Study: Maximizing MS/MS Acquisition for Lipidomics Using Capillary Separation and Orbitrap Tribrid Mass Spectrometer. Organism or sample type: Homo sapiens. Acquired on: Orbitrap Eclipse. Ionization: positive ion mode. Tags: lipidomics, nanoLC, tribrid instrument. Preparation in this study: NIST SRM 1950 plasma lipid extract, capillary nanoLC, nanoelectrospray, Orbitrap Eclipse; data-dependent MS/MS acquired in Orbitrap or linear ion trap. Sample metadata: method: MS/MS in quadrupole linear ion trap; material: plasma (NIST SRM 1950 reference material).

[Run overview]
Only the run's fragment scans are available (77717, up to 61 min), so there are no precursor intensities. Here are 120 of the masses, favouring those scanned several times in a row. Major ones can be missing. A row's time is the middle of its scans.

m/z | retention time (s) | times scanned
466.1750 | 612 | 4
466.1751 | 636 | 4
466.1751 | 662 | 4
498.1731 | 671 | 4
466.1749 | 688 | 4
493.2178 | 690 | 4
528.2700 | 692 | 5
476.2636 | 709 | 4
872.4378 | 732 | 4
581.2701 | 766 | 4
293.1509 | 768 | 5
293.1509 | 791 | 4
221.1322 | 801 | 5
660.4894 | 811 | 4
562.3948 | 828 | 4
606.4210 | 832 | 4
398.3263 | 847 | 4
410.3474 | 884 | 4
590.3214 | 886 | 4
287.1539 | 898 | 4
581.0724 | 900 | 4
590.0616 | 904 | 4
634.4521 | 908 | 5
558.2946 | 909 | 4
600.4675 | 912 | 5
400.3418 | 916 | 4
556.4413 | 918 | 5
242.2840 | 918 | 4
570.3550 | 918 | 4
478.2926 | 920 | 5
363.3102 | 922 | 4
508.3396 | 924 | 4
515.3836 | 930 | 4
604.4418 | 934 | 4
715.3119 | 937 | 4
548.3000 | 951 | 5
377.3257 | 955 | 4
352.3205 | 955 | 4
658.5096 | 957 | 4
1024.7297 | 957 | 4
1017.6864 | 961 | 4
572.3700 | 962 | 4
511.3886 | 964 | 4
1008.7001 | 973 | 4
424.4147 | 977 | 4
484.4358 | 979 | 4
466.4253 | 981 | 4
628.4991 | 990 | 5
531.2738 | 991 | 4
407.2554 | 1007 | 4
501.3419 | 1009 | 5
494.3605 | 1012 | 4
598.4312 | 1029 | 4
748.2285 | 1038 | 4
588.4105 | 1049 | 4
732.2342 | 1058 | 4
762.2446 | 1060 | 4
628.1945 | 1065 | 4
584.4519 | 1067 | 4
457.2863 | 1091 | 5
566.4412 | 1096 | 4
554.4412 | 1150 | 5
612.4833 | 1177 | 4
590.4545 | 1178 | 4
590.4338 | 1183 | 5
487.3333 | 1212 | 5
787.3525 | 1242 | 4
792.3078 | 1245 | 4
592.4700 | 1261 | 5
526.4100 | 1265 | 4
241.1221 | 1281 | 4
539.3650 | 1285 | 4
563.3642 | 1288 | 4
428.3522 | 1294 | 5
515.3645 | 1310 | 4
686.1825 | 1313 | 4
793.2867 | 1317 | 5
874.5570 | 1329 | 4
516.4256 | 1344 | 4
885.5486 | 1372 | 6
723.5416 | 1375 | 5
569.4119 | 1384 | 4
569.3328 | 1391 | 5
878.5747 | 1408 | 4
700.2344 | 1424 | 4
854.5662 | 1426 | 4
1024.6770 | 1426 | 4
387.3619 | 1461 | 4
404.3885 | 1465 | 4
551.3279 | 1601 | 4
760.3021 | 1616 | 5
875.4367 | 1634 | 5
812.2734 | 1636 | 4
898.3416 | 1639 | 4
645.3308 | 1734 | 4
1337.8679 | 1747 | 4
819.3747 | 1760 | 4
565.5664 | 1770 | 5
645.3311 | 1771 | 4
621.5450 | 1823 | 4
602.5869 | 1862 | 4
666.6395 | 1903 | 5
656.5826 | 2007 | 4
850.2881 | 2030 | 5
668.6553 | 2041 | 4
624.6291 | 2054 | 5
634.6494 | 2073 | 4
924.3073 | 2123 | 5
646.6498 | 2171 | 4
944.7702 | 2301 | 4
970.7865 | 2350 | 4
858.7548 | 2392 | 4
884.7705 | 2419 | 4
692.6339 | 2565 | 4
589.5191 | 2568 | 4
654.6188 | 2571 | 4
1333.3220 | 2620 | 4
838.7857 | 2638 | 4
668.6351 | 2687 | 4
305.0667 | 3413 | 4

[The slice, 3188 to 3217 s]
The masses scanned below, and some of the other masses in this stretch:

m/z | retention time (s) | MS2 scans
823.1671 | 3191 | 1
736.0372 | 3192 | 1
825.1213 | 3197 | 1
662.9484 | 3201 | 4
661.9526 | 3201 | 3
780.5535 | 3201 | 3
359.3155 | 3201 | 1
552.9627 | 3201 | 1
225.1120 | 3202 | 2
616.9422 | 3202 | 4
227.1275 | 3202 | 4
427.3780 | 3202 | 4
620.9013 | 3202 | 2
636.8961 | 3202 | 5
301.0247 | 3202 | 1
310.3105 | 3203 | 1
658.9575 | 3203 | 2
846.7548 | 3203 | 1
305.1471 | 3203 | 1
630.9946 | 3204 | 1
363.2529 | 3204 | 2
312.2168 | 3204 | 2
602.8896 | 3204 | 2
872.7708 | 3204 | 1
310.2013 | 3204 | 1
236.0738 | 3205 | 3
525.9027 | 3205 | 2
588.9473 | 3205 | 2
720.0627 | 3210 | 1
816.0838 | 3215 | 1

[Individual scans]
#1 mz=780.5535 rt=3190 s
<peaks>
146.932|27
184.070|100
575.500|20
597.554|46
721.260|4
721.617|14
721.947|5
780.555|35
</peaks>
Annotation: Ion formula probably C44H79NO8P+.

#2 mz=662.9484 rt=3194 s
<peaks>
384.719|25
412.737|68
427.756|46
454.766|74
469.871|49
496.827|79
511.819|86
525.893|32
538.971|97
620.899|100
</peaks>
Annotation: Reads as inorganic or metal-containing ion.

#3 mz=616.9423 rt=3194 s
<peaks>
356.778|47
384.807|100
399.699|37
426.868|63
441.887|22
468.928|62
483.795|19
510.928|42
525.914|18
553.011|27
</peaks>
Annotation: Reads as inorganic or metal-containing ion.

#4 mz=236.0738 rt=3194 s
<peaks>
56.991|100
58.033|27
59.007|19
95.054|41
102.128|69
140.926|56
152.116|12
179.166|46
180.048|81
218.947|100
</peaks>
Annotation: Ion formula probably C12H14NO2S+. This scan alone may not settle the call.

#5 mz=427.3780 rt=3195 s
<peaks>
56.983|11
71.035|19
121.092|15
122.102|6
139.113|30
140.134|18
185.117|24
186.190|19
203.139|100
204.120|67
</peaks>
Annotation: Composition C26H51O4+; not identified further. This scan alone may not settle the call. Some main peaks are unassigned, so the spectrum may be mixed.

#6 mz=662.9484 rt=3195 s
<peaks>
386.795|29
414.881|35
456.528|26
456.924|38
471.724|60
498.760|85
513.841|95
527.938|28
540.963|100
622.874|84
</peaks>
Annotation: Reads as inorganic or metal-containing ion.

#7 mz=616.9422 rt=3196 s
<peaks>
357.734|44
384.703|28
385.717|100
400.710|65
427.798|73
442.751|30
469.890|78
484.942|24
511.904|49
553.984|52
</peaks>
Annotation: Reads as inorganic or metal-containing ion.

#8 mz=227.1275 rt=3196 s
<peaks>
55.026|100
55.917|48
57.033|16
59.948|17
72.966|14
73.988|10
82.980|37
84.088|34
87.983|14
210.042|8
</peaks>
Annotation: Composition C12H19O4+; not identified further. This scan alone may not settle the call. Some main peaks are unassigned, so the spectrum may be mixed.

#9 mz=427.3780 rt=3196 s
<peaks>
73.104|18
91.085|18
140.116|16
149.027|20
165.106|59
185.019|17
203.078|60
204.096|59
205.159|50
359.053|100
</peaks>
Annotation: Ion formula probably C26H51O4+. Some main peaks are unassigned, so the spectrum may be mixed.

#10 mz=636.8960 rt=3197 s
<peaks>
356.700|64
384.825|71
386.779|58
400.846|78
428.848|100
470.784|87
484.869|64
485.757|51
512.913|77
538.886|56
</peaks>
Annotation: Reads as inorganic or metal-containing ion.

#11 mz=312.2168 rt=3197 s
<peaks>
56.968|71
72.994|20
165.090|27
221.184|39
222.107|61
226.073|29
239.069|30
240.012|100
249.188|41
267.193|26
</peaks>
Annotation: Ion formula probably C17H30NO4+. Some main peaks are unassigned, so the spectrum may be mixed.

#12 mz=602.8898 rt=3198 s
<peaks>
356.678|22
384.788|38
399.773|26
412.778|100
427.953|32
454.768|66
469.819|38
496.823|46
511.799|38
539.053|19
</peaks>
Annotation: Reads as inorganic or metal-containing ion.

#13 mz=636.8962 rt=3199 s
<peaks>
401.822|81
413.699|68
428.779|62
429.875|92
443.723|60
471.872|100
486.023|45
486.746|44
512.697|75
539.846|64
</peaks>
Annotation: Reads as inorganic or metal-containing ion.

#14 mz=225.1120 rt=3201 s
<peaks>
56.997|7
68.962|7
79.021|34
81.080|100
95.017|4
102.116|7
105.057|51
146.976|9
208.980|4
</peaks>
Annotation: Composition C12H17O4+; not identified further. This scan alone may not settle the call.

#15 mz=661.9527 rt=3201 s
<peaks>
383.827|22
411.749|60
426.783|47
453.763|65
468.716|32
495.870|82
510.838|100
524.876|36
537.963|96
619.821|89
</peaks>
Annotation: Reads as inorganic or metal-containing ion.

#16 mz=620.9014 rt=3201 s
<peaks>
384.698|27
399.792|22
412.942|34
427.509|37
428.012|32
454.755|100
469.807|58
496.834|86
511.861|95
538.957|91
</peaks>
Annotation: Reads as inorganic or metal-containing ion.

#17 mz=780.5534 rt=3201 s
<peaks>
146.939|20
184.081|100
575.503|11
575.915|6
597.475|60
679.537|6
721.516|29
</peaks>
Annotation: Ion formula probably C42H80NNaO8P+. Another ion of the same compound would help confirm this.

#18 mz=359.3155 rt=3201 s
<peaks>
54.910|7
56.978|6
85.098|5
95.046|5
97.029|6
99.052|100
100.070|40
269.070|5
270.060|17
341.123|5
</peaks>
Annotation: Ion formula probably C21H43O4+. This scan alone may not settle the call. Some main peaks are unassigned, so the spectrum may be mixed.

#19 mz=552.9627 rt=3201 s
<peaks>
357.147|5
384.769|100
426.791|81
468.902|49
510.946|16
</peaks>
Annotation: Reads as inorganic or metal-containing ion.

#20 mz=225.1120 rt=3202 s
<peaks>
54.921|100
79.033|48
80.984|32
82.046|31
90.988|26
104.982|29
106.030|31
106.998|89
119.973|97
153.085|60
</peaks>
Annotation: Composition C12H17O4+; not identified further. This scan alone may not settle the call. Some main peaks are unassigned, so the spectrum may be mixed.

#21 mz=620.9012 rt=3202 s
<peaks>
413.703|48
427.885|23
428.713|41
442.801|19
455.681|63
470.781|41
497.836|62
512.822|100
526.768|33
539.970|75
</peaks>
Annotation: Reads as inorganic or metal-containing ion.

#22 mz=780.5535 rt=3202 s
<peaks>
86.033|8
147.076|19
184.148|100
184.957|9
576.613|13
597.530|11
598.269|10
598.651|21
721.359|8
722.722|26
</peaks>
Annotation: Ion formula probably C42H80NNaO8P+. Another ion of the same compound would help confirm this. Some main peaks are unassigned, so the spectrum may be mixed.

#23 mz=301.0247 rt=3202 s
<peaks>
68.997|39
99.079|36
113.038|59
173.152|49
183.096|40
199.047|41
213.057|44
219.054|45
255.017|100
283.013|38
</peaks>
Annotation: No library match. No formula scored well. Neutral losses: H2O to 283.013.

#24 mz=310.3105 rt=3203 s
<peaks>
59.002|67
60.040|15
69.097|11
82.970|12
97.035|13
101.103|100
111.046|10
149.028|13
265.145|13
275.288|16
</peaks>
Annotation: Ion formula probably C20H40NO+. Some main peaks are unassigned, so the spectrum may be mixed.

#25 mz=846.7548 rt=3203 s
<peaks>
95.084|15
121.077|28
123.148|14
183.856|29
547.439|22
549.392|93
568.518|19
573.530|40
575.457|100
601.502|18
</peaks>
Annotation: Ion formula probably C53H100NO6+.

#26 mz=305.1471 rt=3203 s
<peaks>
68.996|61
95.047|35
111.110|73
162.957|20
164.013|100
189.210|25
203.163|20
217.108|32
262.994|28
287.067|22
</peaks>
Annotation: Ion formula probably C14H22N2NaO4+. Another ion of the same compound would help confirm this. Some main peaks are unassigned, so the spectrum may be mixed.

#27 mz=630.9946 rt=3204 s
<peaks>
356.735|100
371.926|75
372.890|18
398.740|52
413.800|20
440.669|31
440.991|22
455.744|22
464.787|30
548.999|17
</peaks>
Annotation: Reads as inorganic or metal-containing ion.

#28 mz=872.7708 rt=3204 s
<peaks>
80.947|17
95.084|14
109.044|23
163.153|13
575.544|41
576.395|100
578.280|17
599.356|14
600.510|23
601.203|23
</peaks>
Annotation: Ion formula probably C55H102NO6+. Some main peaks are unassigned, so the spectrum may be mixed.

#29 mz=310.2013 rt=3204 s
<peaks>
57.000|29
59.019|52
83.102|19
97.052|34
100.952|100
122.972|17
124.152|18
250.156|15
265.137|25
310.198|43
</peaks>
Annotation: Ion formula probably C17H28NO4+. Some main peaks are unassigned, so the spectrum may be mixed.

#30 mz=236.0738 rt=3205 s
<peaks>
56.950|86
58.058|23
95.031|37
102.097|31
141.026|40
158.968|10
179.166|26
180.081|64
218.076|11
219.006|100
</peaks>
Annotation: Ion formula probably C12H14NO2S+. This scan alone may not settle the call. Some main peaks are unassigned, so the spectrum may be mixed.

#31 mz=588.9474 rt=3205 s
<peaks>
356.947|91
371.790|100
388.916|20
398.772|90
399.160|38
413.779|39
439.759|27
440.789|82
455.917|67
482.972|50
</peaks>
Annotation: Reads as inorganic or metal-containing ion.

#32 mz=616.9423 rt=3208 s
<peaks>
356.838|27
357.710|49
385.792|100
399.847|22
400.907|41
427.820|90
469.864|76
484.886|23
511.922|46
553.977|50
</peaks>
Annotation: Reads as inorganic or metal-containing ion.

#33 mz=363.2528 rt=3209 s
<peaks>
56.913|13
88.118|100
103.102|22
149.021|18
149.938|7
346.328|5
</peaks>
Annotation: Ion formula probably C22H35O4+. This scan alone may not settle the call. Some main peaks are unassigned, so the spectrum may be mixed.

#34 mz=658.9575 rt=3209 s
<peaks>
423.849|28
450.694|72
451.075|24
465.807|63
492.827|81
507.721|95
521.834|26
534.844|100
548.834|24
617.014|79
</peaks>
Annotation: Reads as inorganic or metal-containing ion.

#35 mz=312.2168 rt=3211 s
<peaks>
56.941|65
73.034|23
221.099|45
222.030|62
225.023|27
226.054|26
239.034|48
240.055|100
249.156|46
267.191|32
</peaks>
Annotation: Ion formula probably C17H30NO4+. Some main peaks are unassigned, so the spectrum may be mixed.

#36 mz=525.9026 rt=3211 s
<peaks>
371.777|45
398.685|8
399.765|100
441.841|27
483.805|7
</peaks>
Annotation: Reads as inorganic or metal-containing ion.

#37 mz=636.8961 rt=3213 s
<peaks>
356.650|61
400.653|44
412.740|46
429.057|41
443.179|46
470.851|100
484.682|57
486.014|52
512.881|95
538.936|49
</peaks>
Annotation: Reads as inorganic or metal-containing ion.

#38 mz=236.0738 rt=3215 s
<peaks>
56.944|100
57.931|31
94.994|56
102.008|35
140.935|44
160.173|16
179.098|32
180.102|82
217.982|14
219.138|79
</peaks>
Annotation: Ion formula probably C12H14NO2S+. This scan alone may not settle the call.

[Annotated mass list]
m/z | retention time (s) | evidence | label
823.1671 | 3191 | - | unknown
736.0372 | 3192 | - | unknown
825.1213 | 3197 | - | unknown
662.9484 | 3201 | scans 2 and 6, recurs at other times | probably an inorganic or metal-containing ion (perhaps background, or a peak's tail)
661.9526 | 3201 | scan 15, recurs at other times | probably an inorganic or metal-containing ion (perhaps background, or a peak's tail)
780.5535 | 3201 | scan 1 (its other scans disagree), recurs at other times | tentatively C44H79NO8P+ (perhaps background, or a peak's tail)
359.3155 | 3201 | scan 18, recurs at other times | tentatively C21H43O4+ (the spectrum may be mixed) (perhaps background, or a peak's tail)
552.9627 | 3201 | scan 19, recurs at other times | probably an inorganic or metal-containing ion (perhaps background, or a peak's tail)
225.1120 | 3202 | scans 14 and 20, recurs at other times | probably C12H17O4+ (perhaps background, or a peak's tail)
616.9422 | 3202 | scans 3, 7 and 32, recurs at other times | probably an inorganic or metal-containing ion (perhaps background, or a peak's tail)
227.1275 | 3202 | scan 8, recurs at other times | probably C12H19O4+ (the spectrum may be mixed) (perhaps background, or a peak's tail)
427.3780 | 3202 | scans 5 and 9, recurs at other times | probably C26H51O4+ (the spectrum may be mixed) (perhaps background, or a peak's tail)
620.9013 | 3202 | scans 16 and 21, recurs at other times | probably an inorganic or metal-containing ion (perhaps background, or a peak's tail)
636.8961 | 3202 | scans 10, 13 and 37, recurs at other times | probably an inorganic or metal-containing ion (perhaps background, or a peak's tail)
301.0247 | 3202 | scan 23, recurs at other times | unknown (perhaps background, or a peak's tail)
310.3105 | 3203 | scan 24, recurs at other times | tentatively C20H40NO+ (the spectrum may be mixed) (perhaps background, or a peak's tail)
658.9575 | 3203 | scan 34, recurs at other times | probably an inorganic or metal-containing ion (perhaps background, or a peak's tail)
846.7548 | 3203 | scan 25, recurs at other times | tentatively C53H100NO6+ (perhaps background, or a peak's tail)
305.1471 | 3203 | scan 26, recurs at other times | tentatively C14H22N2NaO4+ (the spectrum may be mixed) (perhaps background, or a peak's tail)
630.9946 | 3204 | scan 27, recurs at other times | probably an inorganic or metal-containing ion (perhaps background, or a peak's tail)
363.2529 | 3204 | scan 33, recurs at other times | tentatively C22H35O4+ (the spectrum may be mixed) (perhaps background, or a peak's tail)
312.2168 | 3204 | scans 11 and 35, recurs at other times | tentatively C17H30NO4+ (the spectrum may be mixed) (perhaps background, or a peak's tail)
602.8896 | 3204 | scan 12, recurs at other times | probably an inorganic or metal-containing ion (perhaps background, or a peak's tail)
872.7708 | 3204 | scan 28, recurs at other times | tentatively C55H102NO6+ (the spectrum may be mixed) (perhaps background, or a peak's tail)
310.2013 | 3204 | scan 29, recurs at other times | tentatively C17H28NO4+ (the spectrum may be mixed) (perhaps background, or a peak's tail)
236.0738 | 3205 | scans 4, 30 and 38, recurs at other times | tentatively C12H14NO2S+ (perhaps background, or a peak's tail)
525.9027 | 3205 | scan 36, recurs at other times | probably an inorganic or metal-containing ion (perhaps background, or a peak's tail)
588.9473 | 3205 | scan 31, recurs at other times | probably an inorganic or metal-containing ion (perhaps background, or a peak's tail)
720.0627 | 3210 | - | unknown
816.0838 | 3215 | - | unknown